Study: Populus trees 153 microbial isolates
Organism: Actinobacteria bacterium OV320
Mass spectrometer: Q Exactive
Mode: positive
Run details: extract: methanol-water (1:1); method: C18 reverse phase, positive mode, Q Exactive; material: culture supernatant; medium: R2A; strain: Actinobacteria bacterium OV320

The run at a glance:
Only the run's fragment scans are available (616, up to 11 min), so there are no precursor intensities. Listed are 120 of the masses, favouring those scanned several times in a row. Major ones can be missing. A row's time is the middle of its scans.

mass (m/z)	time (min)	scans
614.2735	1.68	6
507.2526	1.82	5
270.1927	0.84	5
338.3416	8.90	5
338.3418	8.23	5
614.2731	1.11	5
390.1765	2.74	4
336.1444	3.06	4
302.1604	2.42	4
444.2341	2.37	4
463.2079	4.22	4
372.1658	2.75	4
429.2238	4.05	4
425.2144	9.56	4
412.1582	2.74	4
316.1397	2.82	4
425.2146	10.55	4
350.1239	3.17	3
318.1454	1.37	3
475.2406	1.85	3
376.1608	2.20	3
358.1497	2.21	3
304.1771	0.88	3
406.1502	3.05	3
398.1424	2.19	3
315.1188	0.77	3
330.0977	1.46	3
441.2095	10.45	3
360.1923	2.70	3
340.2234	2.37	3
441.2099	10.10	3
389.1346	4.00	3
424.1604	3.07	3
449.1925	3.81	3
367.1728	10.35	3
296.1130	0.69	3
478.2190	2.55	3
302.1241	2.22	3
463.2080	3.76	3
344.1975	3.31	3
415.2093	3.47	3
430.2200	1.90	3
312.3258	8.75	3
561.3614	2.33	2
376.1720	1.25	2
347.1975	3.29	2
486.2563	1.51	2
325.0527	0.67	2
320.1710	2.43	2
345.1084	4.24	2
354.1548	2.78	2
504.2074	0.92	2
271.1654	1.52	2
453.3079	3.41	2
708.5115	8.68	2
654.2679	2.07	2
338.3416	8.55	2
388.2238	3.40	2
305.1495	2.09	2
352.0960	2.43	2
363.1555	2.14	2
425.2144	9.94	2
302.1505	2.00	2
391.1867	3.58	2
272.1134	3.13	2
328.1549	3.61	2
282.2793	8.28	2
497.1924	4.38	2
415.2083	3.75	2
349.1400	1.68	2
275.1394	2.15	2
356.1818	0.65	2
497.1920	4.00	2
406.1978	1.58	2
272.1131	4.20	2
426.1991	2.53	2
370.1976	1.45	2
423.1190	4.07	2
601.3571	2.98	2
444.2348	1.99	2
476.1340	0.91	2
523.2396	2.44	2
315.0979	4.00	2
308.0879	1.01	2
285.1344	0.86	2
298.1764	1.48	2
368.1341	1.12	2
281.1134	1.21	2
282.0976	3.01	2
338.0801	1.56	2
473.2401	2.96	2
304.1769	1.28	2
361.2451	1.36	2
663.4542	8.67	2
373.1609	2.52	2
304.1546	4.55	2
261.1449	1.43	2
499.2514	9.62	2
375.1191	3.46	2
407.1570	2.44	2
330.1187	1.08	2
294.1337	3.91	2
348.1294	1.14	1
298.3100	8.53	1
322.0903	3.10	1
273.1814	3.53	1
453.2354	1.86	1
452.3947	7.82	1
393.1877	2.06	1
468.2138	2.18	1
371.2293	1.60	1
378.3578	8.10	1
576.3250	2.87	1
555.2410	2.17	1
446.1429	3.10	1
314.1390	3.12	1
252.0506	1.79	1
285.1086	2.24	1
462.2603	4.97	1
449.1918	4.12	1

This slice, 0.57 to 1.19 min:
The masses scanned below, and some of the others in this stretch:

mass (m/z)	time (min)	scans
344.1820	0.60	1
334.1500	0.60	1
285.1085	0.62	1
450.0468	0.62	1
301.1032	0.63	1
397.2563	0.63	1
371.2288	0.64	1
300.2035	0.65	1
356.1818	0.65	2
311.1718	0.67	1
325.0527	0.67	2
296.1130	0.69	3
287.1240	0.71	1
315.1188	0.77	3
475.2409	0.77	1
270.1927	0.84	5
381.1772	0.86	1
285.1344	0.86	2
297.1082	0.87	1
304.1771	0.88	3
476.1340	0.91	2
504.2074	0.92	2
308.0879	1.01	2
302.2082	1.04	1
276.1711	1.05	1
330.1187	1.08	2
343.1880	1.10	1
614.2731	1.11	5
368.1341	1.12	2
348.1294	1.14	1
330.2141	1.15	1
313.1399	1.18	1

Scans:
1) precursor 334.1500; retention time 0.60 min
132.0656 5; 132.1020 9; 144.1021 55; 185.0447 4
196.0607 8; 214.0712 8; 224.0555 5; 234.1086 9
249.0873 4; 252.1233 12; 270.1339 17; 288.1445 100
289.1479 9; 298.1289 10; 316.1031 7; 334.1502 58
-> C14H24NO8+; most likely C14H23NO8 as [M+H]+. No structure assigned. Likely class: Carboxylic acids and derivatives.
Peak assignments: 334.1502 C14H24NO8+ precursor; 298.1289 C14H20NO6+; 288.1445 C13H22NO6+; 270.1339 C13H20NO5+; 252.1233 C13H18NO4+; 214.0712 C9H12NO5+; 185.0447 C8H9O5+; 144.1021 C7H14NO2+; 132.1020 C6H14NO2+; 132.0656 C5H10NO3+

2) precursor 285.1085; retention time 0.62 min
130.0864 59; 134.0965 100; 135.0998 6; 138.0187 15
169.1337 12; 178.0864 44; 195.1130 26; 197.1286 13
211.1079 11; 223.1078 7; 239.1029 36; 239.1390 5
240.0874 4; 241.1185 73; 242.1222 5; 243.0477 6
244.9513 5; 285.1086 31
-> C12H17N2O6+; most likely C12H16N2O6 as [M+H]+. No structure assigned. Likely class: Carboxylic acids and derivatives.
Peak assignments: 285.1086 C12H17N2O6+ precursor; 241.1185 C11H17N2O4+; 240.0874 C11H14NO5+; 239.1029 C11H15N2O4+; 223.1078 C11H15N2O3+; 211.1079 C10H15N2O3+; 197.1286 C10H17N2O2+; 195.1130 C10H15N2O2+; 178.0864 C10H12NO2+; 169.1337 C9H17N2O+; 138.0187 C6H4NO3+; 134.0965 C9H12N+; 130.0864 C6H12NO2+
Possible structures for C12H16N2O6 [M+H]+ (probability): NC(CCCCn1c(C(=O)O)ccc1C(=O)O)C(=O)O (in silico), p=0.19; NCCCCC(C(=O)O)N1C(=O)C=C(C(=O)O)CC1=O, p=0.03; other, p=0.78

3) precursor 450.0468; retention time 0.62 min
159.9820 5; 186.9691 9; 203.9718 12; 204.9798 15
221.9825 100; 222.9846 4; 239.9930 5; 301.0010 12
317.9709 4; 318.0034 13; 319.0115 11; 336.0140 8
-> Tentative formulas, best first: C14H18N3O10P2+ 0.12. Mass differences fit C5H8O4 to 318.0034.

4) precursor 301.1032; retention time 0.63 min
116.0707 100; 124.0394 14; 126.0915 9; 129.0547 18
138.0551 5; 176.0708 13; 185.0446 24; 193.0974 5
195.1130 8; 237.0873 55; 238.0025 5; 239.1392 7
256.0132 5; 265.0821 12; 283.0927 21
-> C12H17N2O7+; most likely C12H16N2O7 as [M+H]+. No structure assigned. Likely class: Carboxylic acids and derivatives.
Peak assignments: 283.0927 C12H15N2O6+; 265.0821 C12H13N2O5+; 237.0873 C11H13N2O4+; 195.1130 C10H15N2O2+; 193.0974 C10H13N2O2+; 185.0446 C8H9O5+; 176.0708 C10H10NO2+; 138.0551 C7H8NO2+; 129.0547 C6H9O3+; 126.0915 C7H12NO+; 124.0394 C6H6NO2+; 116.0707 C5H10NO2+

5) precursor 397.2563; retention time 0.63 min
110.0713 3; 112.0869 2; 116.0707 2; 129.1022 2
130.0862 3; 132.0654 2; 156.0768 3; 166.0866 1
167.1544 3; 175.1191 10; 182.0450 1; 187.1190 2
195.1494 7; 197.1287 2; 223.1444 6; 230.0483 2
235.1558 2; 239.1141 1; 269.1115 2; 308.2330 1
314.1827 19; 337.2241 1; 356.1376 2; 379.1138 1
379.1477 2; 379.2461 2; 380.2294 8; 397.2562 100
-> Best ion formula, uncertain: C18H33N6O4+.
Peak assignments: 397.2562 C18H33N6O4+ precursor; 380.2294 C18H30N5O4+; 379.2461 C18H31N6O3+; 337.2241 C17H29N4O3+; 314.1827 C13H24N5O4+; 308.2330 C17H30N3O2+; 239.1141 C10H15N4O3+; 235.1558 C12H19N4O+; 223.1444 C12H19N2O2+; 197.1287 C10H17N2O2+; 195.1494 C11H19N2O+; 187.1190 C7H15N4O2+; 182.0450 C8H8NO4+; 175.1191 C6H15N4O2+; 167.1544 C10H19N2+; 166.0866 C9H12NO2+; 156.0768 C6H10N3O2+; 132.0654 C5H10NO3+; 130.0862 C6H12NO2+; 129.1022 C6H13N2O+; 116.0707 C5H10NO2+; 112.0869 C5H10N3+; 110.0713 C5H8N3+

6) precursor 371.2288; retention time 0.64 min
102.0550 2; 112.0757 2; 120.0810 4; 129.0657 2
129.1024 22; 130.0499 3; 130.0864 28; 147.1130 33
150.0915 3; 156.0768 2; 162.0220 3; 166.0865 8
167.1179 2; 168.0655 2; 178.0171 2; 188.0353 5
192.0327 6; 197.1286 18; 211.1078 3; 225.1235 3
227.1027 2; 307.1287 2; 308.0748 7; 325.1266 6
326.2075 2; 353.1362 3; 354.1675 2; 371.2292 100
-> C17H31N4O5+; most likely C17H30N4O5 as [M+H]+. No structure assigned.
Peak assignments: 371.2292 C17H31N4O5+ precursor; 326.2075 C16H28N3O4+; 227.1027 C10H15N2O4+; 225.1235 C11H17N2O3+; 211.1078 C10H15N2O3+; 197.1286 C10H17N2O2+; 188.0353 C10H6NO3+; 168.0655 C8H10NO3+; 167.1179 C9H15N2O+; 166.0865 C9H12NO2+; 156.0768 C6H10N3O2+; 150.0915 C9H12NO+; 147.1130 C6H15N2O2+; 130.0864 C6H12NO2+; 130.0499 C5H8NO3+; 129.1024 C6H13N2O+; 129.0657 C5H9N2O2+; 120.0810 C8H10N+; 112.0757 C6H10NO+; 102.0550 C4H8NO2+
Possible structures for C17H30N4O5 [M+H]+ (probability): Pyroglutamylisoleucyllysine, CCC(C)C(NC(=O)C1CCC(=O)N1)C(=O)NC(CCCCN)C(=O)O, p=0.23; PyroGlu-Leu-Lys, CC(C)CC(NC(=O)C1CCC(=O)N1)C(=O)NC(CCCCN)C(=O)O, p=0.18; other, p=0.59

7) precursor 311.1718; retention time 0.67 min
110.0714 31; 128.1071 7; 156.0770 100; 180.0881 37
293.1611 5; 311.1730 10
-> C14H23N4O4+; most likely C14H22N4O4 as [M+H]+. No structure assigned. Likely class: Carboxylic acids and derivatives.
Peak assignments: 311.1730 C14H23N4O4+ precursor; 293.1611 C14H21N4O3+; 156.0770 C6H10N3O2+; 128.1071 C7H14NO+; 110.0714 C5H8N3+

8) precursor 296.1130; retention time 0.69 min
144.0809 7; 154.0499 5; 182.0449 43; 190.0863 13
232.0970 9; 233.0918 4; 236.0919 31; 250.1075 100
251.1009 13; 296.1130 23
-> Tentatively 2-[[(1R)-1-carboxy-2-phenylethyl]amino]pentanedioic acid, O=C(O)CCC(NC(Cc1ccccc1)C(=O)O)C(=O)O (C14H17NO6, [M+H]+). Likely class: Carboxylic acids and derivatives.
Peak assignments: 296.1130 C14H18NO6+ precursor; 250.1075 C13H16NO4+; 236.0919 C12H14NO4+; 232.0970 C13H14NO3+; 190.0863 C11H12NO2+; 182.0449 C8H8NO4+; 154.0499 C7H8NO3+; 144.0809 C10H10N+
Possible structures for C14H17NO6 [M+H]+ (probability): 2-[[(1R)-1-carboxy-2-phenylethyl]amino]pentanedioic acid, O=C(O)CCC(NC(Cc1ccccc1)C(=O)O)C(=O)O, p=0.56; 2-[(1-carboxy-3-phenylpropyl)amino]butanedioic acid, O=C(O)CC(NC(CCc1ccccc1)C(=O)O)C(=O)O, p=0.04; other, p=0.40

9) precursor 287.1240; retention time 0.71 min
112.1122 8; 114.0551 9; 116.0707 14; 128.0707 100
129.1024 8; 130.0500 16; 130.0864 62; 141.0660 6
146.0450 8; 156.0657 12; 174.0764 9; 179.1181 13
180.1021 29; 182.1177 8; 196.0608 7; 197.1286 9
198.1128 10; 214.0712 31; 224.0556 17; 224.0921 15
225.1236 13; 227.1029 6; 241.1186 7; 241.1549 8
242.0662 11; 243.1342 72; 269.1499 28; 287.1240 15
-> Composition C12H19N2O6+; not identified further. Likely class: Carboxylic acids and derivatives.
Peak assignments: 287.1240 C12H19N2O6+ precursor; 243.1342 C11H19N2O4+; 242.0662 C10H12NO6+; 241.1186 C11H17N2O4+; 227.1029 C10H15N2O4+; 225.1236 C11H17N2O3+; 224.0921 C11H14NO4+; 224.0556 C10H10NO5+; 214.0712 C9H12NO5+; 198.1128 C10H16NO3+; 197.1286 C10H17N2O2+; 196.0608 C9H10NO4+; 182.1177 C10H16NO2+; 180.1021 C10H14NO2+; 179.1181 C10H15N2O+; 174.0764 C7H12NO4+; 156.0657 C7H10NO3+; 146.0450 C5H8NO4+; 141.0660 C6H9N2O2+; 130.0864 C6H12NO2+; 130.0500 C5H8NO3+; 129.1024 C6H13N2O+; 128.0707 C6H10NO2+; 116.0707 C5H10NO2+; 114.0551 C5H8NO2+; 112.1122 C7H14N+

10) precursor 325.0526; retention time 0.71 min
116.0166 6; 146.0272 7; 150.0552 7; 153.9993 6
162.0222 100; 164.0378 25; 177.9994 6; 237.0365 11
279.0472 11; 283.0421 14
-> Putatively N,N'-Diacetyl-L-cystine (C10H16N2O6S2, [M+H]+): CC(=O)NC(CSSCC(NC(C)=O)C(=O)O)C(=O)O. Belongs to Organic acids and derivatives / Carboxylic acids and derivatives.
Peak assignments: 283.0421 C8H15N2O5S2+; 279.0472 C9H15N2O4S2+; 237.0365 C7H13N2O3S2+; 177.9994 C5H8NO2S2+; 164.0378 C5H10NO3S+ (*SCC(NC(C)=O)C(=O)O); 162.0222 C5H8NO3S+ (*SCC(NC(C)=O)C(=O)O); 153.9993 C3H8NO2S2+; 146.0272 C5H8NO2S+; 116.0166 C4H6NOS+

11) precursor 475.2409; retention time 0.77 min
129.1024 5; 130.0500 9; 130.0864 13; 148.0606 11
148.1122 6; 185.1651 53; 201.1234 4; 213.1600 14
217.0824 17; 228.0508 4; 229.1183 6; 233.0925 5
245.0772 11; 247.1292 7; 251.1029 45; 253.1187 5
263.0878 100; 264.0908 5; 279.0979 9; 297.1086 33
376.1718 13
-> C20H35N4O9+; most likely C20H34N4O9 as [M+H]+. No structure assigned. Likely class: Polypeptides.
Peak assignments: 376.1718 C15H26N3O8+; 297.1086 C13H17N2O6+; 263.0878 C9H15N2O7+; 253.1187 C12H17N2O4+; 251.1029 C12H15N2O4+; 247.1292 C10H19N2O5+; 245.0772 C9H13N2O6+; 233.0925 C12H13N2O3+; 229.1183 C10H17N2O4+; 228.0508 C9H10NO6+; 217.0824 C8H13N2O5+; 213.1600 C11H21N2O2+; 201.1234 C9H17N2O3+; 185.1651 C10H21N2O+; 148.1122 C10H14N+; 148.0606 C5H10NO4+; 130.0864 C6H12NO2+; 130.0500 C5H8NO3+; 129.1024 C6H13N2O+

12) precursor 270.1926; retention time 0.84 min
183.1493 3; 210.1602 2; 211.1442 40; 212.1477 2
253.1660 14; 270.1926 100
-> C12H24N5O2+; most likely C12H23N5O2 as [M+H]+. No structure assigned. Likely class: Carboxylic acids and derivatives.
Peak assignments: 270.1926 C12H24N5O2+ precursor; 253.1660 C12H21N4O2+; 211.1442 C11H19N2O2+; 210.1602 C11H20N3O+; 183.1493 C10H19N2O+
Possible structures for C12H23N5O2 [M+H]+ (probability): cyclo(L-Leu-Arg), CC(C)CC1NC(=O)C(CCCNC(=N)N)NC1=O, p=0.43; CCC(C)C1NC(=O)C(CCCNC(=N)N)NC1=O (in silico), p=0.04; other, p=0.53

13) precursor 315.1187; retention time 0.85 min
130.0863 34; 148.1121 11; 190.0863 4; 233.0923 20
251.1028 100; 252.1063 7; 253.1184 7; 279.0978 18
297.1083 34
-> Composition C13H19N2O7+; not identified further.
Peak assignments: 297.1083 C13H17N2O6+; 279.0978 C13H15N2O5+; 253.1184 C12H17N2O4+; 251.1028 C12H15N2O4+; 233.0923 C12H13N2O3+; 190.0863 C11H12NO2+; 148.1121 C10H14N+; 130.0863 C6H12NO2+

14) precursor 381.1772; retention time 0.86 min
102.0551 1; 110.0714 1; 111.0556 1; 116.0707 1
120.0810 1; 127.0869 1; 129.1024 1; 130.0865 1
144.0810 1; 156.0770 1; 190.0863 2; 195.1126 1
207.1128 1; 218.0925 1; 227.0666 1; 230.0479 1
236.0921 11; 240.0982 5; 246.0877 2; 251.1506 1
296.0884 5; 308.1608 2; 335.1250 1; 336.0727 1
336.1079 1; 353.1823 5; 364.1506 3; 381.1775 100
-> C17H25N4O6+; most likely C17H24N4O6 as [M+H]+. No structure assigned.
Peak assignments: 381.1775 C17H25N4O6+ precursor; 364.1506 C17H22N3O6+; 353.1823 C16H25N4O5+; 335.1250 C16H19N2O6+; 308.1608 C15H22N3O4+; 296.0884 C12H14N3O6+; 246.0877 C12H12N3O3+; 240.0982 C10H14N3O4+; 236.0921 C12H14NO4+; 227.0666 C9H11N2O5+; 218.0925 C11H12N3O2+; 207.1128 C11H15N2O2+; 195.1126 C10H15N2O2+; 190.0863 C11H12NO2+; 156.0770 C6H10N3O2+; 144.0810 C10H10N+; 130.0865 C6H12NO2+; 129.1024 C6H13N2O+; 127.0869 C6H11N2O+; 120.0810 C8H10N+; 116.0707 C5H10NO2+; 111.0556 C5H7N2O+; 110.0714 C5H8N3+; 102.0551 C4H8NO2+

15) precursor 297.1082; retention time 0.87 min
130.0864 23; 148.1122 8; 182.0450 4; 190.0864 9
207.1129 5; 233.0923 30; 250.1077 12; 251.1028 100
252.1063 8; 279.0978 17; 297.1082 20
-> Composition C13H17N2O6+; not identified further. Likely class: Carboxylic acids and derivatives.
Peak assignments: 297.1082 C13H17N2O6+ precursor; 279.0978 C13H15N2O5+; 251.1028 C12H15N2O4+; 233.0923 C12H13N2O3+; 207.1129 C11H15N2O2+; 190.0864 C11H12NO2+; 182.0450 C8H8NO4+; 148.1122 C10H14N+; 130.0864 C6H12NO2+

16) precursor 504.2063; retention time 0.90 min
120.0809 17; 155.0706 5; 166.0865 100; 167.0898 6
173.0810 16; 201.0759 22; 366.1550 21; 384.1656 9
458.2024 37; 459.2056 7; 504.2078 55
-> Mass differences fit CH2O2 to 458.2024. Fragments with one fitting formula: 155.0706 C8H11O3+, 120.0809 C8H10N+.

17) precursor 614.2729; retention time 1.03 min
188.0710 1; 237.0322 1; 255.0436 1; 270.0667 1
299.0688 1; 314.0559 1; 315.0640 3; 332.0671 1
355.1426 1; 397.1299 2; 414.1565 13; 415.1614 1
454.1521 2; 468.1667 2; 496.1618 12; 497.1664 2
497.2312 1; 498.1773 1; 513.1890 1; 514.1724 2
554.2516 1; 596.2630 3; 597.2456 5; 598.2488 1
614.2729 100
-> Tentative formulas, best first: C31H40N3O10+ 0.21. Mass differences fit NH3 to 597.2456, H2O to 596.2630.

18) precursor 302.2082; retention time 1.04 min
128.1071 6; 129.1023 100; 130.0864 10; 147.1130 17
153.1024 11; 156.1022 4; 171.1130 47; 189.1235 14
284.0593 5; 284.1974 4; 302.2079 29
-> C14H28N3O4+; most likely C14H27N3O4 as [M+H]+. No structure assigned. Likely class: Carboxylic acids and derivatives.
Peak assignments: 302.2079 C14H28N3O4+ precursor; 284.1974 C14H26N3O3+; 189.1235 C8H17N2O3+; 171.1130 C8H15N2O2+; 156.1022 C8H14NO2+; 153.1024 C8H13N2O+; 147.1130 C6H15N2O2+; 130.0864 C6H12NO2+; 129.1023 C6H13N2O+; 128.1071 C7H14NO+

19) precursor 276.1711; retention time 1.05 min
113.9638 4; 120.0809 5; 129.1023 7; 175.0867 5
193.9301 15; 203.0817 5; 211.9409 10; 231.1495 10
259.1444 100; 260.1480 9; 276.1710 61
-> Best ion formula, uncertain: C15H22N3O2+.
Peak assignments: 276.1710 C15H22N3O2+ precursor; 259.1444 C15H19N2O2+; 231.1495 C14H19N2O+; 203.0817 C11H11N2O2+; 175.0867 C10H11N2O+; 129.1023 C6H13N2O+; 120.0809 C8H10N+
Possible structures for C15H21N3O2 [M+H]+ (probability): 3-(4-aminobutyl)-6-benzylpiperazine-2,5-dione, NCCCCC1NC(=O)C(Cc2ccccc2)NC1=O, p=0.28; other, p=0.72

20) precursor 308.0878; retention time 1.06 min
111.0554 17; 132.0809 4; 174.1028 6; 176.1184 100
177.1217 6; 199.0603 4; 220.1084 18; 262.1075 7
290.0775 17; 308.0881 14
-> C13H14N3O6+; most likely C13H13N3O6 as [M+H]+. No structure assigned.
Peak assignments: 308.0881 C13H14N3O6+ precursor; 290.0775 C13H12N3O5+; 220.1084 C11H14N3O2+; 199.0603 C9H11O5+; 176.1184 C10H14N3+; 174.1028 C10H12N3+; 132.0809 C9H10N+; 111.0554 C5H7N2O+

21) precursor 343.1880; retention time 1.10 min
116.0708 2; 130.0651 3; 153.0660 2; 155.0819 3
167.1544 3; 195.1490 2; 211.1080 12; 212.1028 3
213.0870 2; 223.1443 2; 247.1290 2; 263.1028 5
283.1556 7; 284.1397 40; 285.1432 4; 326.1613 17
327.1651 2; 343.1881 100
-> C17H23N6O2+; most likely C17H22N6O2 as [M+H]+. No structure assigned.
Peak assignments: 343.1881 C17H23N6O2+ precursor; 326.1613 C17H20N5O2+; 284.1397 C16H18N3O2+; 283.1556 C16H19N4O+; 263.1028 C14H11N6+; 223.1443 C12H19N2O2+; 195.1490 C11H19N2O+; 167.1544 C10H19N2+; 155.0819 C7H11N2O2+; 153.0660 C7H9N2O2+; 130.0651 C9H8N+; 116.0708 C5H10NO2+

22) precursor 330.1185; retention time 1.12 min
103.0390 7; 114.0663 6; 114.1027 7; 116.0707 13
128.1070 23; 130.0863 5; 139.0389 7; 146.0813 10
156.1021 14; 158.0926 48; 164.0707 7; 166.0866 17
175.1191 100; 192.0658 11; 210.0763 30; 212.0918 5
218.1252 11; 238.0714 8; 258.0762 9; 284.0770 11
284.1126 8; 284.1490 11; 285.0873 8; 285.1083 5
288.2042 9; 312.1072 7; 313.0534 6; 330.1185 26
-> Composition C14H20NO8+; not identified further. A better scan would help confirm this.

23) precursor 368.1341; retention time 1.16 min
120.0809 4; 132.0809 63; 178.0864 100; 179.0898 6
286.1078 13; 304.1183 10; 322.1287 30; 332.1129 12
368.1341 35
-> C17H22NO8+; most likely C17H21NO8 as [M+H]+. No structure assigned. Likely class: Carboxylic acids and derivatives.
Peak assignments: 368.1341 C17H22NO8+ precursor; 332.1129 C17H18NO6+; 322.1287 C16H20NO6+; 304.1183 C16H18NO5+; 286.1078 C16H16NO4+; 178.0864 C10H12NO2+; 132.0809 C9H10N+; 120.0809 C8H10N+

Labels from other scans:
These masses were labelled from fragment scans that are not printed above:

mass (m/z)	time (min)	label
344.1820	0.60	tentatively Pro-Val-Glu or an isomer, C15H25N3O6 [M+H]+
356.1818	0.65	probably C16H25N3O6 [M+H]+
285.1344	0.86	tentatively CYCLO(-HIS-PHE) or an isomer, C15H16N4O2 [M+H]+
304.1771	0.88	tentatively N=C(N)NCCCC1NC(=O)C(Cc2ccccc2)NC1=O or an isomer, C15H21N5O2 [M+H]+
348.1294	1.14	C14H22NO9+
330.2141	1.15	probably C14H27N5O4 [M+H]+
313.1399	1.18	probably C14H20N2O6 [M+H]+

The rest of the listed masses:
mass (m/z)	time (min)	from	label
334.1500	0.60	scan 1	probably C14H23NO8 [M+H]+
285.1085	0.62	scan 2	probably C12H16N2O6 [M+H]+
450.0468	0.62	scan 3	unassigned
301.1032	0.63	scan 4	probably C12H16N2O7 [M+H]+
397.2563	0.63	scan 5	tentatively C18H33N6O4+
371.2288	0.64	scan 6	probably C17H30N4O5 [M+H]+
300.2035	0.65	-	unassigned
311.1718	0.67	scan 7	probably C14H22N4O4 [M+H]+
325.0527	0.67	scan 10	putatively N,N'-Diacetyl-L-cystine, C10H16N2O6S2 [M+H]+
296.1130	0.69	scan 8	tentatively 2-[[(1R)-1-carboxy-2-phenylethyl]amino]pentanedioic acid, C14H17NO6 [M+H]+
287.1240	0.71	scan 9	C12H19N2O6+
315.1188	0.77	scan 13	C13H19N2O7+
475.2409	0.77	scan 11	probably C20H34N4O9 [M+H]+
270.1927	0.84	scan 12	probably C12H23N5O2 [M+H]+
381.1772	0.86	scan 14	probably C17H24N4O6 [M+H]+
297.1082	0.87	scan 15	C13H17N2O6+
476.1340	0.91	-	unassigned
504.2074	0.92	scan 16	unassigned
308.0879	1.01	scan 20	probably C13H13N3O6 [M+H]+
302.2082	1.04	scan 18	probably C14H27N3O4 [M+H]+
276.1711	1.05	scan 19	tentatively C15H22N3O2+
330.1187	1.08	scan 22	probably C14H20NO8+
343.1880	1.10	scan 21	probably C17H22N6O2 [M+H]+
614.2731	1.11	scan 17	unassigned
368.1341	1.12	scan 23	probably C17H21NO8 [M+H]+